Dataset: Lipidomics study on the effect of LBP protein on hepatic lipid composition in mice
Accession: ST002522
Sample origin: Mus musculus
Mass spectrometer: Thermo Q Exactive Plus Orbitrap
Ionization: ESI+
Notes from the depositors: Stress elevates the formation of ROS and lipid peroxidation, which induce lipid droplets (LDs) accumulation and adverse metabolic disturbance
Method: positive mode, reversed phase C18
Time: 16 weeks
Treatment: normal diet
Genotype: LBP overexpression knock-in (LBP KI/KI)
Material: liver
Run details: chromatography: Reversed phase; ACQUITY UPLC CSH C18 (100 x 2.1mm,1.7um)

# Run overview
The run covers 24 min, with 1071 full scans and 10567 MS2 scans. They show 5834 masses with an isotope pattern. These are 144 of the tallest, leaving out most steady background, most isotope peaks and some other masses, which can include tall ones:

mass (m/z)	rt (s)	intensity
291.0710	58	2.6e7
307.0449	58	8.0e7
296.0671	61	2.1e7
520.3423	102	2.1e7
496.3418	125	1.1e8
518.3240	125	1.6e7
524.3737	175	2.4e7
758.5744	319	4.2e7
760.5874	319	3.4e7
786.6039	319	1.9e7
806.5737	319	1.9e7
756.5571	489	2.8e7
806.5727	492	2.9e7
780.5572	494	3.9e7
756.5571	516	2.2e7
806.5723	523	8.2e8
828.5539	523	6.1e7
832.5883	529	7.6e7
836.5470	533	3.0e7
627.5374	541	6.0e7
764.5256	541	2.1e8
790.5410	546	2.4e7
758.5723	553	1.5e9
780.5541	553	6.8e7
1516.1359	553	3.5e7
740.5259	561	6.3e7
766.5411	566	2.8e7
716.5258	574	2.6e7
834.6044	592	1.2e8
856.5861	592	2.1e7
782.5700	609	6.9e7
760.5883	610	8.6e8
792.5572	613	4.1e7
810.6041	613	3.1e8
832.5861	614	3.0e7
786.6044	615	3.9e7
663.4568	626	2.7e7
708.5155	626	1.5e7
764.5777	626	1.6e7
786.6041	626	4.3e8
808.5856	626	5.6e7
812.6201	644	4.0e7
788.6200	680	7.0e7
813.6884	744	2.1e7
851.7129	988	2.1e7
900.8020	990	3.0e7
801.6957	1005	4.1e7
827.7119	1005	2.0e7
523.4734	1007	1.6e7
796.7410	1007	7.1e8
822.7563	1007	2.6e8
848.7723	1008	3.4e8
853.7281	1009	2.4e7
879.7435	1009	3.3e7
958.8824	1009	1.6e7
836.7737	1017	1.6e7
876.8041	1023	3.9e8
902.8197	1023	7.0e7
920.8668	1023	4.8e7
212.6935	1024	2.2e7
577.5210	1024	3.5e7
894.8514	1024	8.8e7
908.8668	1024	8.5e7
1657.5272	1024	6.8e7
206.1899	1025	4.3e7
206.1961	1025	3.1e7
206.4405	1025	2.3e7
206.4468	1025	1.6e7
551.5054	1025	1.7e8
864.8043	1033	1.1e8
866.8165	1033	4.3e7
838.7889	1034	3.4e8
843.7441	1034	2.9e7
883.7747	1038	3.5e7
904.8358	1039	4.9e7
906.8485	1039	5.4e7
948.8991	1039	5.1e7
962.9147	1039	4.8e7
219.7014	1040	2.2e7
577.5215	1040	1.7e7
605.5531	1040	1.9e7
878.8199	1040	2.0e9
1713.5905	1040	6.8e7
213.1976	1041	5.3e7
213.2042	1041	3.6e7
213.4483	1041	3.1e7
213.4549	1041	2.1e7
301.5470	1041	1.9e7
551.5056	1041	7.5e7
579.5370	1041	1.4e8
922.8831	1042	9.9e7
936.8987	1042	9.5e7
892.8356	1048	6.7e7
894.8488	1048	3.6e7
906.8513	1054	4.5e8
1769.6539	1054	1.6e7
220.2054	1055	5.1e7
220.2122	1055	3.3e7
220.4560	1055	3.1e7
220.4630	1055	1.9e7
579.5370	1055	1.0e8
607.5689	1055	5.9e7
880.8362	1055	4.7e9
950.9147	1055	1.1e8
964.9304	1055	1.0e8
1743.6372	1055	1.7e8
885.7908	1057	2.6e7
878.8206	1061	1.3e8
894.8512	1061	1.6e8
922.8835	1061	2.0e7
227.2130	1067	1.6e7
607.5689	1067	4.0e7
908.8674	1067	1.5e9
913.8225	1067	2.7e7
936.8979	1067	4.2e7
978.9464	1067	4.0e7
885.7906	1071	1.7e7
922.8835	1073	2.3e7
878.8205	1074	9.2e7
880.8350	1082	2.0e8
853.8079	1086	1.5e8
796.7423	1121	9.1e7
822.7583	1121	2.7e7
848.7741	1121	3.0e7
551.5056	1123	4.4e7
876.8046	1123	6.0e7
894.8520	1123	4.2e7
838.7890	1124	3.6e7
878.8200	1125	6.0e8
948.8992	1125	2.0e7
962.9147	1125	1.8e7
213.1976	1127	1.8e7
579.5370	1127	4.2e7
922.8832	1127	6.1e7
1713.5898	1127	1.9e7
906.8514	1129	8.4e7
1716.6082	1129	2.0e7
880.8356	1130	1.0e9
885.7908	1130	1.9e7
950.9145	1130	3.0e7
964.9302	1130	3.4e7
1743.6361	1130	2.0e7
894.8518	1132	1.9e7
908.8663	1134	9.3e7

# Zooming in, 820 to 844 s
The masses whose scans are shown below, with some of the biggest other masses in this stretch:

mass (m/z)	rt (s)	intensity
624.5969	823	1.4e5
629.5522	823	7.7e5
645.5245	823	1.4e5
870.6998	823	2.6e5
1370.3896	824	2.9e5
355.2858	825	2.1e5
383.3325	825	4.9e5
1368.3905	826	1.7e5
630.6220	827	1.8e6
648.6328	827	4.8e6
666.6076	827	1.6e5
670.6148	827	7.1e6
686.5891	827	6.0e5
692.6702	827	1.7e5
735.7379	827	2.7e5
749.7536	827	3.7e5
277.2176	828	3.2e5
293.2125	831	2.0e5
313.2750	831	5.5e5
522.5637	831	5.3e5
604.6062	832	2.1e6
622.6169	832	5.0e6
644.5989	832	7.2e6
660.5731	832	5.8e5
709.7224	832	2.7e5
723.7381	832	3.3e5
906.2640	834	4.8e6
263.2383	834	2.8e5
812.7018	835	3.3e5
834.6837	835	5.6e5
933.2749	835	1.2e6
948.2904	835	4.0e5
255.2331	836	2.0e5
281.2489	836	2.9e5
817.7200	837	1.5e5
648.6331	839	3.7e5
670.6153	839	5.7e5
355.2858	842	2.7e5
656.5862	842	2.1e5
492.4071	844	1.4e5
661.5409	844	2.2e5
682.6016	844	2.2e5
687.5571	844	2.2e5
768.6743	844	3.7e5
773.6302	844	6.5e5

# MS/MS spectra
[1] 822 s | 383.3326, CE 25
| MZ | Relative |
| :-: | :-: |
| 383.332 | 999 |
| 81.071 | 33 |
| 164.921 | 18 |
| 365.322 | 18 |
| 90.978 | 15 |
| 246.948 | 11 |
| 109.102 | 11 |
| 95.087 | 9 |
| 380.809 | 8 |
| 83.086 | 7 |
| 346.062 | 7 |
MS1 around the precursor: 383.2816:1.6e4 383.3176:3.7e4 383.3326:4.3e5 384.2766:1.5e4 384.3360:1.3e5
Ion formula C27H43O+; adduct and structure open.
Fragment ions:
- 383.332 C27H43O+ (precursor)
- 365.322 C27H41+ (H2O lost)
- 109.102 C8H13+
- 95.087 C7H11+
- 83.086 C6H11+
- 81.071 C6H9+
Chance of each structure:
- 3,5-cholestadien-7-one, CC(C)CCCC(C)C1CCC2C3C(=O)C=C4C=CCCC4(C)C3CCC12C as [M+H]+ (0.21)
- CC(C)CCCC(C)C1CCC2C3=CC=C4CC(=O)CCC4(C)C3CCC21C as [M+H]+ (0.12)
- 7-Oxocholesterol, CC(C)CCCC(C)C1CCC2C3C(=O)C=C4CC(O)CCC4(C)C3CCC12C as [M+H-H2O]+ (0.06)
- CC(C)CCCC(C)C1CCC2C3C(C=O)=C4C=CCCC4(C)C3CCC12C as [M+H]+ (0.05)
- CC(C)CCCC(C)C1CCC2C3CC(=O)C4=CC=CCC4(C)C3CCC12C as [M+H]+ (0.03)
- not listed (0.53)

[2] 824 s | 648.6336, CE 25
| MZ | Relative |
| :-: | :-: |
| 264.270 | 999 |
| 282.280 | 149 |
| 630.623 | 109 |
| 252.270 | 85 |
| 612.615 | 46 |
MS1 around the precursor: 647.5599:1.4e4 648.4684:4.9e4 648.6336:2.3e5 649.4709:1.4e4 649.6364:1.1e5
[M+H]+ of Cer 18:1;O2/24:1, C42H81NO3 (rule-based lipid annotation).
Fragment ions:
- 630.623 C42H80NO2+ (H2O lost)
- 612.615 C42H78NO+ (2 H2O lost)
- 252.270 C17H34N+

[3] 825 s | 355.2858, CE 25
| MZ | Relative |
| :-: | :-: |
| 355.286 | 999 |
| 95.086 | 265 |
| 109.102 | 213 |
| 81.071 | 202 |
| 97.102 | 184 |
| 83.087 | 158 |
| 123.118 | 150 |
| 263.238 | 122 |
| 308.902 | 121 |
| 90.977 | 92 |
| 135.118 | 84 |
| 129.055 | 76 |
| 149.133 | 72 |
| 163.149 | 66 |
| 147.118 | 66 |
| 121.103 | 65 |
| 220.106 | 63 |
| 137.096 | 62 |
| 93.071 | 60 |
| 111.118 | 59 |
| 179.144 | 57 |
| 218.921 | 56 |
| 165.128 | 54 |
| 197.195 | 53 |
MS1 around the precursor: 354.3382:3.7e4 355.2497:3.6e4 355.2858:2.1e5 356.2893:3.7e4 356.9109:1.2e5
Ion formula C21H39O4+; adduct and structure open.
Fragment ions:
- 355.286 C21H39O4+ (precursor)
- 179.144 C12H19O+
- 165.128 C11H17O+
- 163.149 C12H19+
- 149.133 C11H17+
- 147.118 C11H15+
- 137.096 C9H13O+
- 135.118 C10H15+
- 129.055 C6H9O3+
- 123.118 C9H15+
- 121.103 C9H13+
- 111.118 C8H15+
- 109.102 C8H13+
- 97.102 C7H13+
- 95.086 C7H11+
- 93.071 C7H9+
- 83.087 C6H11+
- 81.071 C6H9+

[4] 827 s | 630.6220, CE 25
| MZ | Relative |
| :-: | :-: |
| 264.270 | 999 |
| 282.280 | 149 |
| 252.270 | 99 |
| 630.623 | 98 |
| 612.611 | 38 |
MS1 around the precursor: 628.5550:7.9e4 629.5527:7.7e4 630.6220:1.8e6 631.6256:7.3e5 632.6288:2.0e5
Appears at about the same time as scan 2, and together they fit one molecule, C42H81NO3, as [M+H]+ there and [M+H-H2O]+ here. Fragments are those of a ceramide. Mass fits Cer 18:1;O2/24:1, C42H81NO3, as [M+H-H2O]+.

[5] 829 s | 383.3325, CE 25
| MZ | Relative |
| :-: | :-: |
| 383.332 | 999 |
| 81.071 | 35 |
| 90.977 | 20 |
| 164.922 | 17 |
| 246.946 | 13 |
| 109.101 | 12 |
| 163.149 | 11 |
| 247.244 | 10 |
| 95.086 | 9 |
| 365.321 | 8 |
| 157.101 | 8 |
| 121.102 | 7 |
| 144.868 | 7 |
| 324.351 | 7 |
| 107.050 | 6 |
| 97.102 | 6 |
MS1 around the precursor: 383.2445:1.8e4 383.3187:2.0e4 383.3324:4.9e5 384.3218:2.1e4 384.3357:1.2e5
Ion formula C27H43O+; adduct and structure open.
Fragment ions:
- 383.332 C27H43O+ (precursor)
- 247.244 C18H31+
- 163.149 C12H19+
- 121.102 C9H13+
- 109.101 C8H13+
- 107.050 C7H7O+
- 97.102 C7H13+
- 95.086 C7H11+
- 81.071 C6H9+
Chance of each structure:
- 3,5-cholestadien-7-one, CC(C)CCCC(C)C1CCC2C3C(=O)C=C4C=CCCC4(C)C3CCC12C as [M+H]+ (0.21)
- CC(C)CCCC(C)C1CCC2C3=CC=C4CC(=O)CCC4(C)C3CCC21C as [M+H]+ (0.12)
- 7-Oxocholesterol, CC(C)CCCC(C)C1CCC2C3C(=O)C=C4CC(O)CCC4(C)C3CCC12C as [M+H-H2O]+ (0.06)
- CC(C)CCCC(C)C1CCC2C3C(C=O)=C4C=CCCC4(C)C3CCC12C as [M+H]+ (0.05)
- CC(C)CCCC(C)C1CCC2C3CC(=O)C4=CC=CCC4(C)C3CCC12C as [M+H]+ (0.03)
- not listed (0.53)

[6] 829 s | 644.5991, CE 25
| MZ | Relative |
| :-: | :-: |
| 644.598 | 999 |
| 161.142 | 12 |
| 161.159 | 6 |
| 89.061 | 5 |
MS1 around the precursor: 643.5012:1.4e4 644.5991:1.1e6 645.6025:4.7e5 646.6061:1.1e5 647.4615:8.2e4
Lipid Cer 40:1;O2 (C40H79NO3, [M+Na]+); chains and positions are not fixed. Another ion of the same compound would help confirm this.

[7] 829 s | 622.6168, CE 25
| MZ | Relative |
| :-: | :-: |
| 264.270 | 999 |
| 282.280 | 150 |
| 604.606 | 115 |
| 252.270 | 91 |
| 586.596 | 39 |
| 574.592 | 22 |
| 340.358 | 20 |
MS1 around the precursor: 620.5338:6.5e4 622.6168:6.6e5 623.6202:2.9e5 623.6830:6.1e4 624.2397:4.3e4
Appears at about the same time as scan 6, and together they fit one molecule, C40H79NO3, as [M+Na]+ there and [M+H]+ here. Level 3: Cer 18:1;O2/22:0 | C40H79NO3 | [M+H]+.
Fragment ions:
- 604.606 C40H78NO2+ (H2O lost)

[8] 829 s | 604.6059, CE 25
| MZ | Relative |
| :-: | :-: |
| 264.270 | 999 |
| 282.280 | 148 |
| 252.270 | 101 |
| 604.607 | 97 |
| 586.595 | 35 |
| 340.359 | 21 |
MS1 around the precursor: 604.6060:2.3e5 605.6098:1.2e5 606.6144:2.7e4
[M+H-H2O]+ of Cer 18:1;O2/22:0, C40H79NO3 (rule-based lipid annotation).

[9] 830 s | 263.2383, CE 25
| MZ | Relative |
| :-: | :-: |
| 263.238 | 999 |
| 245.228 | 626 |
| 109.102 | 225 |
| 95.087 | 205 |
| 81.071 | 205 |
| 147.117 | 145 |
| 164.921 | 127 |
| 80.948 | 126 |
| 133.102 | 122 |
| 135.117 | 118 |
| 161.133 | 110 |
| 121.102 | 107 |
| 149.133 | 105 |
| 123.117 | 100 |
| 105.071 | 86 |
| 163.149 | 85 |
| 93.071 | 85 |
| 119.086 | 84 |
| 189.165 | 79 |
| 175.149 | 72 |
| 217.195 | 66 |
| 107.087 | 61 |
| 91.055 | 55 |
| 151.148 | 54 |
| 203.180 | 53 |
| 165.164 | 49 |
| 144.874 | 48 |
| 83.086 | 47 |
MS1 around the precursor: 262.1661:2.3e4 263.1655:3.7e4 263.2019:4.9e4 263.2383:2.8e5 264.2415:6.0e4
Ion formula C18H31O+; adduct and structure open.
Fragment ions:
- 263.238 C18H31O+ (precursor)
- 245.228 C18H29+ (H2O lost)
- 203.180 C15H23+ (C3H8O lost)
- 189.165 C14H21+ (C4H10O lost)
- 175.149 C13H19+ (C5H12O lost)
- 165.164 C12H21+ (C6H10O lost)
- 163.149 C12H19+
- 149.133 C11H17+
- 147.117 C11H15+
- 135.117 C10H15+
- 133.102 C10H13+
- 123.117 C9H15+
- 121.102 C9H13+
- 119.086 C9H11+
- 109.102 C8H13+
- 107.087 C8H11+
- 105.071 C8H9+
- 95.087 C7H11+
- 93.071 C7H9+
- 91.055 C7H7+
- 83.086 C6H11+
- 81.071 C6H9+

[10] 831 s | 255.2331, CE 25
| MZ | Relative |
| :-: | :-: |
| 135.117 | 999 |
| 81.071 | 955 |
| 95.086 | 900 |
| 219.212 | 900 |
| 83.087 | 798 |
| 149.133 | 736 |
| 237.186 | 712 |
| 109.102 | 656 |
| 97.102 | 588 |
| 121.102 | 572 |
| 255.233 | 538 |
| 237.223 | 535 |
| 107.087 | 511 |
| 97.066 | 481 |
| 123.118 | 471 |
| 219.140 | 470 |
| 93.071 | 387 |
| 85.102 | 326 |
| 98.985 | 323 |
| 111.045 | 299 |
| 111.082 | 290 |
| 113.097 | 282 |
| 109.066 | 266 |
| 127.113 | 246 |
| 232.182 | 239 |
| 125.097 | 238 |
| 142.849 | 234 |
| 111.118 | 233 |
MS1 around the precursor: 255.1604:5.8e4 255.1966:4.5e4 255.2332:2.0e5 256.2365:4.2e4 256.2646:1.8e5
Ion formula C16H31O2+; adduct and structure open.
Fragment ions:
- 255.233 C16H31O2+ (precursor)
- 237.223 C16H29O+ (H2O lost)
- 219.212 C16H27+ (2 H2O lost)
- 135.117 C10H15+
- 127.113 C8H15O+
- 125.097 C8H13O+
- 123.118 C9H15+
- 121.102 C9H13+
- 113.097 C7H13O+
- 111.118 C8H15+
- 111.082 C7H11O+
- 109.102 C8H13+
- 109.066 C7H9O+
- 107.087 C8H11+
- 97.102 C7H13+
- 97.066 C6H9O+
- 95.086 C7H11+
- 93.071 C7H9+
- 85.102 C6H13+
- 83.087 C6H11+
- 81.071 C6H9+

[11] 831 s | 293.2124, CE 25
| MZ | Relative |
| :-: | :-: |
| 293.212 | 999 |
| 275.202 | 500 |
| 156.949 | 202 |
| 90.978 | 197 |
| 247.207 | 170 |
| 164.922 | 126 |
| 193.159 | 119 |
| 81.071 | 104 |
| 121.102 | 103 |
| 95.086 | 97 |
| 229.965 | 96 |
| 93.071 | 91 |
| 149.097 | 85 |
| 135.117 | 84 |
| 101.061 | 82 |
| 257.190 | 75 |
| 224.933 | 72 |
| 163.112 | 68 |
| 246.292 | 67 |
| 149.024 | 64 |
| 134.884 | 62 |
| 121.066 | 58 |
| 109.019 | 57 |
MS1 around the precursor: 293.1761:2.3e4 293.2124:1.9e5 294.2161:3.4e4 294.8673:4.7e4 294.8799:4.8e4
Ion formula C18H29O3+; adduct and structure open.
Fragment ions:
- 293.212 C18H29O3+ (precursor)
- 275.202 C18H27O2+ (H2O lost)
- 247.207 C17H27O+ (CH2O2 lost)
- 163.112 C11H15O+
- 149.097 C10H13O+
- 135.117 C10H15+
- 121.102 C9H13+
- 121.066 C8H9O+
- 101.061 C5H9O2+
- 95.086 C7H11+
- 93.071 C7H9+
- 81.071 C6H9+

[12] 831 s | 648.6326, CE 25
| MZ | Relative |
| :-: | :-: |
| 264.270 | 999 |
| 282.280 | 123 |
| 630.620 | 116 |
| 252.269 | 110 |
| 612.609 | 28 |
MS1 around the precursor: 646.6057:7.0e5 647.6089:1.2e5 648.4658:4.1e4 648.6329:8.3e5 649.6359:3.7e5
Cer 18:1;O2/24:1, C42H81NO3, [M+H]+; ceramide by its class-specific fragments.

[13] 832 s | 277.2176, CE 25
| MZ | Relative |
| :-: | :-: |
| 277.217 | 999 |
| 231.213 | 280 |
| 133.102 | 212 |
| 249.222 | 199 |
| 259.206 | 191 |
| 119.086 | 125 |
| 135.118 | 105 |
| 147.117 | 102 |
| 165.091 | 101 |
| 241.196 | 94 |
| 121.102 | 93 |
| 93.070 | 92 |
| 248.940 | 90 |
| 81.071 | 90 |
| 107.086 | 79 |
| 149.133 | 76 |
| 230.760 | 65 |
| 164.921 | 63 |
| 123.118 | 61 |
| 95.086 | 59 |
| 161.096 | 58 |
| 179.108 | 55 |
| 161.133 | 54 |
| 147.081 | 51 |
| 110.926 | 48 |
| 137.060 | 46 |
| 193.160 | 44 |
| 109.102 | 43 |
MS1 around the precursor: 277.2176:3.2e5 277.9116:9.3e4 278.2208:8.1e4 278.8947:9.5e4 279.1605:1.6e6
Ion formula C18H29O2+; adduct and structure open.
Fragment ions:
- 277.217 C18H29O2+ (precursor)
- 231.213 C17H27+ (CH2O2 lost)
- 193.160 C13H21O+ (C5H8O lost)
- 179.108 C11H15O2+ (C7H14 lost)
- 161.133 C12H17+
- 149.133 C11H17+
- 147.117 C11H15+
- 137.060 C8H9O2+
- 135.118 C10H15+
- 133.102 C10H13+
- 123.118 C9H15+
- 121.102 C9H13+
- 119.086 C9H11+
- 109.102 C8H13+
- 107.086 C8H11+
- 95.086 C7H11+
- 93.070 C7H9+
- 81.071 C6H9+

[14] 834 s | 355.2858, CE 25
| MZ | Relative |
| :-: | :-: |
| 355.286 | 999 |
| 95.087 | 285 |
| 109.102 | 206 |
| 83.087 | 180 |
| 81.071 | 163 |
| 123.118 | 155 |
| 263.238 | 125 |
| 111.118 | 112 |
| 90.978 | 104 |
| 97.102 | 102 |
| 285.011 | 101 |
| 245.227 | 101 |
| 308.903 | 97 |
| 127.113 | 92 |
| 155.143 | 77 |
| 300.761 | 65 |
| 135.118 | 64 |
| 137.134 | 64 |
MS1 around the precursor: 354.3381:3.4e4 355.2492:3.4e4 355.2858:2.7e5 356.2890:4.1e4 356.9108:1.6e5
Ion formula C21H39O4+; adduct and structure open.
Fragment ions:
- 355.286 C21H39O4+ (precursor)
- 263.238 C18H31O+ (C3H8O3 lost)
- 155.143 C10H19O+
- 137.134 C10H17+
- 135.118 C10H15+
- 127.113 C8H15O+
- 123.118 C9H15+
- 111.118 C8H15+
- 109.102 C8H13+
- 97.102 C7H13+
- 95.087 C7H11+
- 83.087 C6H11+
- 81.071 C6H9+

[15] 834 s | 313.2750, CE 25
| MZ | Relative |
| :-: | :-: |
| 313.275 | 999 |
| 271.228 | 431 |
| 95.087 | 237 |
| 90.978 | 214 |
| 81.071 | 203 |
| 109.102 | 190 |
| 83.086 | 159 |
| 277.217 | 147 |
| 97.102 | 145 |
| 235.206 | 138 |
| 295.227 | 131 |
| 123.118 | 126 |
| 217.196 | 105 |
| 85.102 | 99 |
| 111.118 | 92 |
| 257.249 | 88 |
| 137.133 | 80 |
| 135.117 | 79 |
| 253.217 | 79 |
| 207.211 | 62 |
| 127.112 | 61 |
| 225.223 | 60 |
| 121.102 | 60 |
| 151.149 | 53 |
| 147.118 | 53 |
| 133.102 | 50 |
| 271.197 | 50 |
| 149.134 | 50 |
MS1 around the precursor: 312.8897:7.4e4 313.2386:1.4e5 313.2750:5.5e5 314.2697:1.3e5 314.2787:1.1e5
Ion formula C19H37O3+; adduct and structure open.
Fragment ions:
- 313.275 C19H37O3+ (precursor)
- 271.228 C16H31O3+ (C3H6 lost)
- 257.249 C16H33O2+ (C3H4O lost)
- 253.217 C16H29O2+ (C3H8O lost)
- 225.223 C15H29O+ (C4H8O2 lost)
- 217.196 C16H25+
- 151.149 C11H19+
- 149.134 C11H17+
- 147.118 C11H15+
- 137.133 C10H17+
- 135.117 C10H15+
- 133.102 C10H13+
- 127.112 C8H15O+
- 123.118 C9H15+
- 121.102 C9H13+
- 111.118 C8H15+
- 109.102 C8H13+
- 97.102 C7H13+
- 95.087 C7H11+
- 85.102 C6H13+
- 83.086 C6H11+
- 81.071 C6H9+

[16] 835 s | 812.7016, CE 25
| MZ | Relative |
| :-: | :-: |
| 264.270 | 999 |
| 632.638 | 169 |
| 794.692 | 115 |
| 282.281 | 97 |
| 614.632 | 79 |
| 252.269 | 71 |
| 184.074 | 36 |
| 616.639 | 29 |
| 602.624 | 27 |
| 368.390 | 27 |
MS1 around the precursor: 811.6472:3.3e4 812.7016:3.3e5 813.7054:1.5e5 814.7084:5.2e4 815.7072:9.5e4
HexCer 18:1;O2/24:0, C48H93NO8, [M+H]+; hexosylceramide by its class-specific fragments.
Fragment ions:
- 794.692 C48H92NO7+ (H2O lost)
- 632.638 C42H82NO2+
- 282.281 C18H36NO+

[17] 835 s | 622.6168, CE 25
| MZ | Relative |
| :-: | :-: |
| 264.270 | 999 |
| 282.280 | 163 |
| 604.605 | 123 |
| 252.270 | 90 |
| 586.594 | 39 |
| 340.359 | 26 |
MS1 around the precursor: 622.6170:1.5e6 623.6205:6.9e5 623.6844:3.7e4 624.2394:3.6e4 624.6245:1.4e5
Appears at about the same time as scan 6, and the two masses fit one molecule, C40H79NO3, as [M+Na]+ there and [M+H]+ here. ceramide; Cer 18:1;O2/22:0; C40H79NO3; [M+H]+.

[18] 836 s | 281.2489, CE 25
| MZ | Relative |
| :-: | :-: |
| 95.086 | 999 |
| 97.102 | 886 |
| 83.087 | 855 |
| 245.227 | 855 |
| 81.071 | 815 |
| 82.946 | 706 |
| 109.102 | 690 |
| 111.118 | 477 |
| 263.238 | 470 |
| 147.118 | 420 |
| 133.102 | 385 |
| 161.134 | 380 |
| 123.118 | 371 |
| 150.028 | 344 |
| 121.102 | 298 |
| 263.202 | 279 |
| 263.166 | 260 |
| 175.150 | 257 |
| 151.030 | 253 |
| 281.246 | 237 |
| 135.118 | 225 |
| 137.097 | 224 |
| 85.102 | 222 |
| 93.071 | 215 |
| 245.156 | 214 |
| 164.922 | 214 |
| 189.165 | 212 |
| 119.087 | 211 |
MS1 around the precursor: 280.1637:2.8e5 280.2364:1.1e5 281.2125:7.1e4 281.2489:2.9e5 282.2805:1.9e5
Ion formula C18H33O2+; adduct and structure open. Class: Fatty Acyls.
Fragment ions:
- 147.118 C11H15+
- 137.097 C9H13O+
- 135.118 C10H15+
- 133.102 C10H13+
- 123.118 C9H15+
- 121.102 C9H13+
- 119.087 C9H11+
- 111.118 C8H15+
- 109.102 C8H13+
- 97.102 C7H13+
- 95.086 C7H11+
- 93.071 C7H9+
- 85.102 C6H13+
- 83.087 C6H11+
- 81.071 C6H9+

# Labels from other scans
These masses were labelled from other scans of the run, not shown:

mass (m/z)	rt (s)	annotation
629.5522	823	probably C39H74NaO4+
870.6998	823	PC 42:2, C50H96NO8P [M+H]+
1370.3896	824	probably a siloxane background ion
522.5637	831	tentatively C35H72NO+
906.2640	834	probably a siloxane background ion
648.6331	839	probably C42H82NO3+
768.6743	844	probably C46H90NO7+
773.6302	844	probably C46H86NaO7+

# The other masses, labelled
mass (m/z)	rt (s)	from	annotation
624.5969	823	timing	probably [M+NH4]+ of the molecule that gives 629.5522 (C39H74O4)
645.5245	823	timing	probably [M+K]+ of the molecule that gives 629.5522 (C39H74O4)
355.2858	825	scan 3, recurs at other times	C21H39O4+ (perhaps background, or a peak's tail)
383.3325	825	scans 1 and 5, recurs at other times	C27H43O+ (perhaps background, or a peak's tail)
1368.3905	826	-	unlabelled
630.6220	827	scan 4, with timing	probably [M+H-H2O]+ of the molecule that gives 648.6328 (Cer 18:1;O2/24:1)
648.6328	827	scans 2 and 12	Cer 18:1;O2/24:1, C42H81NO3 [M+H]+
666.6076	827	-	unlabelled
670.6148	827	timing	probably [M+Na]+ of the molecule that gives 648.6328 (Cer 18:1;O2/24:1)
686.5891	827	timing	probably [M+K]+ of the molecule that gives 648.6328 (Cer 18:1;O2/24:1)
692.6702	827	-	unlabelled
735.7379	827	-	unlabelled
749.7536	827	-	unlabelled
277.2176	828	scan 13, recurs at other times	C18H29O2+ (perhaps background, or a peak's tail)
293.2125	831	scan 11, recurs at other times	C18H29O3+ (perhaps background, or a peak's tail)
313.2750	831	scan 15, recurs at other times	C19H37O3+ (perhaps background, or a peak's tail)
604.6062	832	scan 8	Cer 18:1;O2/22:0, C40H79NO3 [M+H-H2O]+
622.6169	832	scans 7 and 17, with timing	probably [M+H]+ of the molecule that gives 644.5989 (likely Cer 40:1;O2)
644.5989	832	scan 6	likely Cer 40:1;O2, C40H79NO3 [M+Na]+
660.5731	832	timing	probably [M+K]+ of the molecule that gives 644.5989 (likely Cer 40:1;O2)
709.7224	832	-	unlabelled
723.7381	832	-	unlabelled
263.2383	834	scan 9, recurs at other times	C18H31O+ (perhaps background, or a peak's tail)
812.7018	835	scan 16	HexCer 18:1;O2/24:0, C48H93NO8 [M+H]+
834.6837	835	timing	probably [M+Na]+ of the molecule that gives 812.7018 (HexCer 18:1;O2/24:0)
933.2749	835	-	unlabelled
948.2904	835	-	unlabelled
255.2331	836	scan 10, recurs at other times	C16H31O2+ (perhaps background, or a peak's tail)
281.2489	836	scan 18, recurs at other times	C18H33O2+ (perhaps background, or a peak's tail)
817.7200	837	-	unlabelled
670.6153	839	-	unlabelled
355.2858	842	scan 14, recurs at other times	C21H39O4+ (perhaps background, or a peak's tail)
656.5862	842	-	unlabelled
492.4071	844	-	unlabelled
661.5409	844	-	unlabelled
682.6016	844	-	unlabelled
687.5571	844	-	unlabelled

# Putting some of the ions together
- At 823 s, 3 masses probably come from one molecule, C39H74O4: 629.5522 [M+Na]+, 624.5969 [M+NH4]+ and 645.5245 [M+K]+.
- At 827 s, 4 masses probably come from one molecule, Cer 18:1;O2/24:1 (C42H81NO3): 648.6328 [M+H]+, 670.6148 [M+Na]+, 686.5891 [M+K]+ and 630.6220 [M+H-H2O]+.
- At 832 s, 3 masses probably come from one molecule, likely Cer 40:1;O2 (C40H79NO3): 644.5989 [M+Na]+, 622.6169 [M+H]+ and 660.5731 [M+K]+.
- At 835 s, 2 masses probably come from one molecule, HexCer 18:1;O2/24:0 (C48H93NO8): 812.7018 [M+H]+ and 834.6837 [M+Na]+.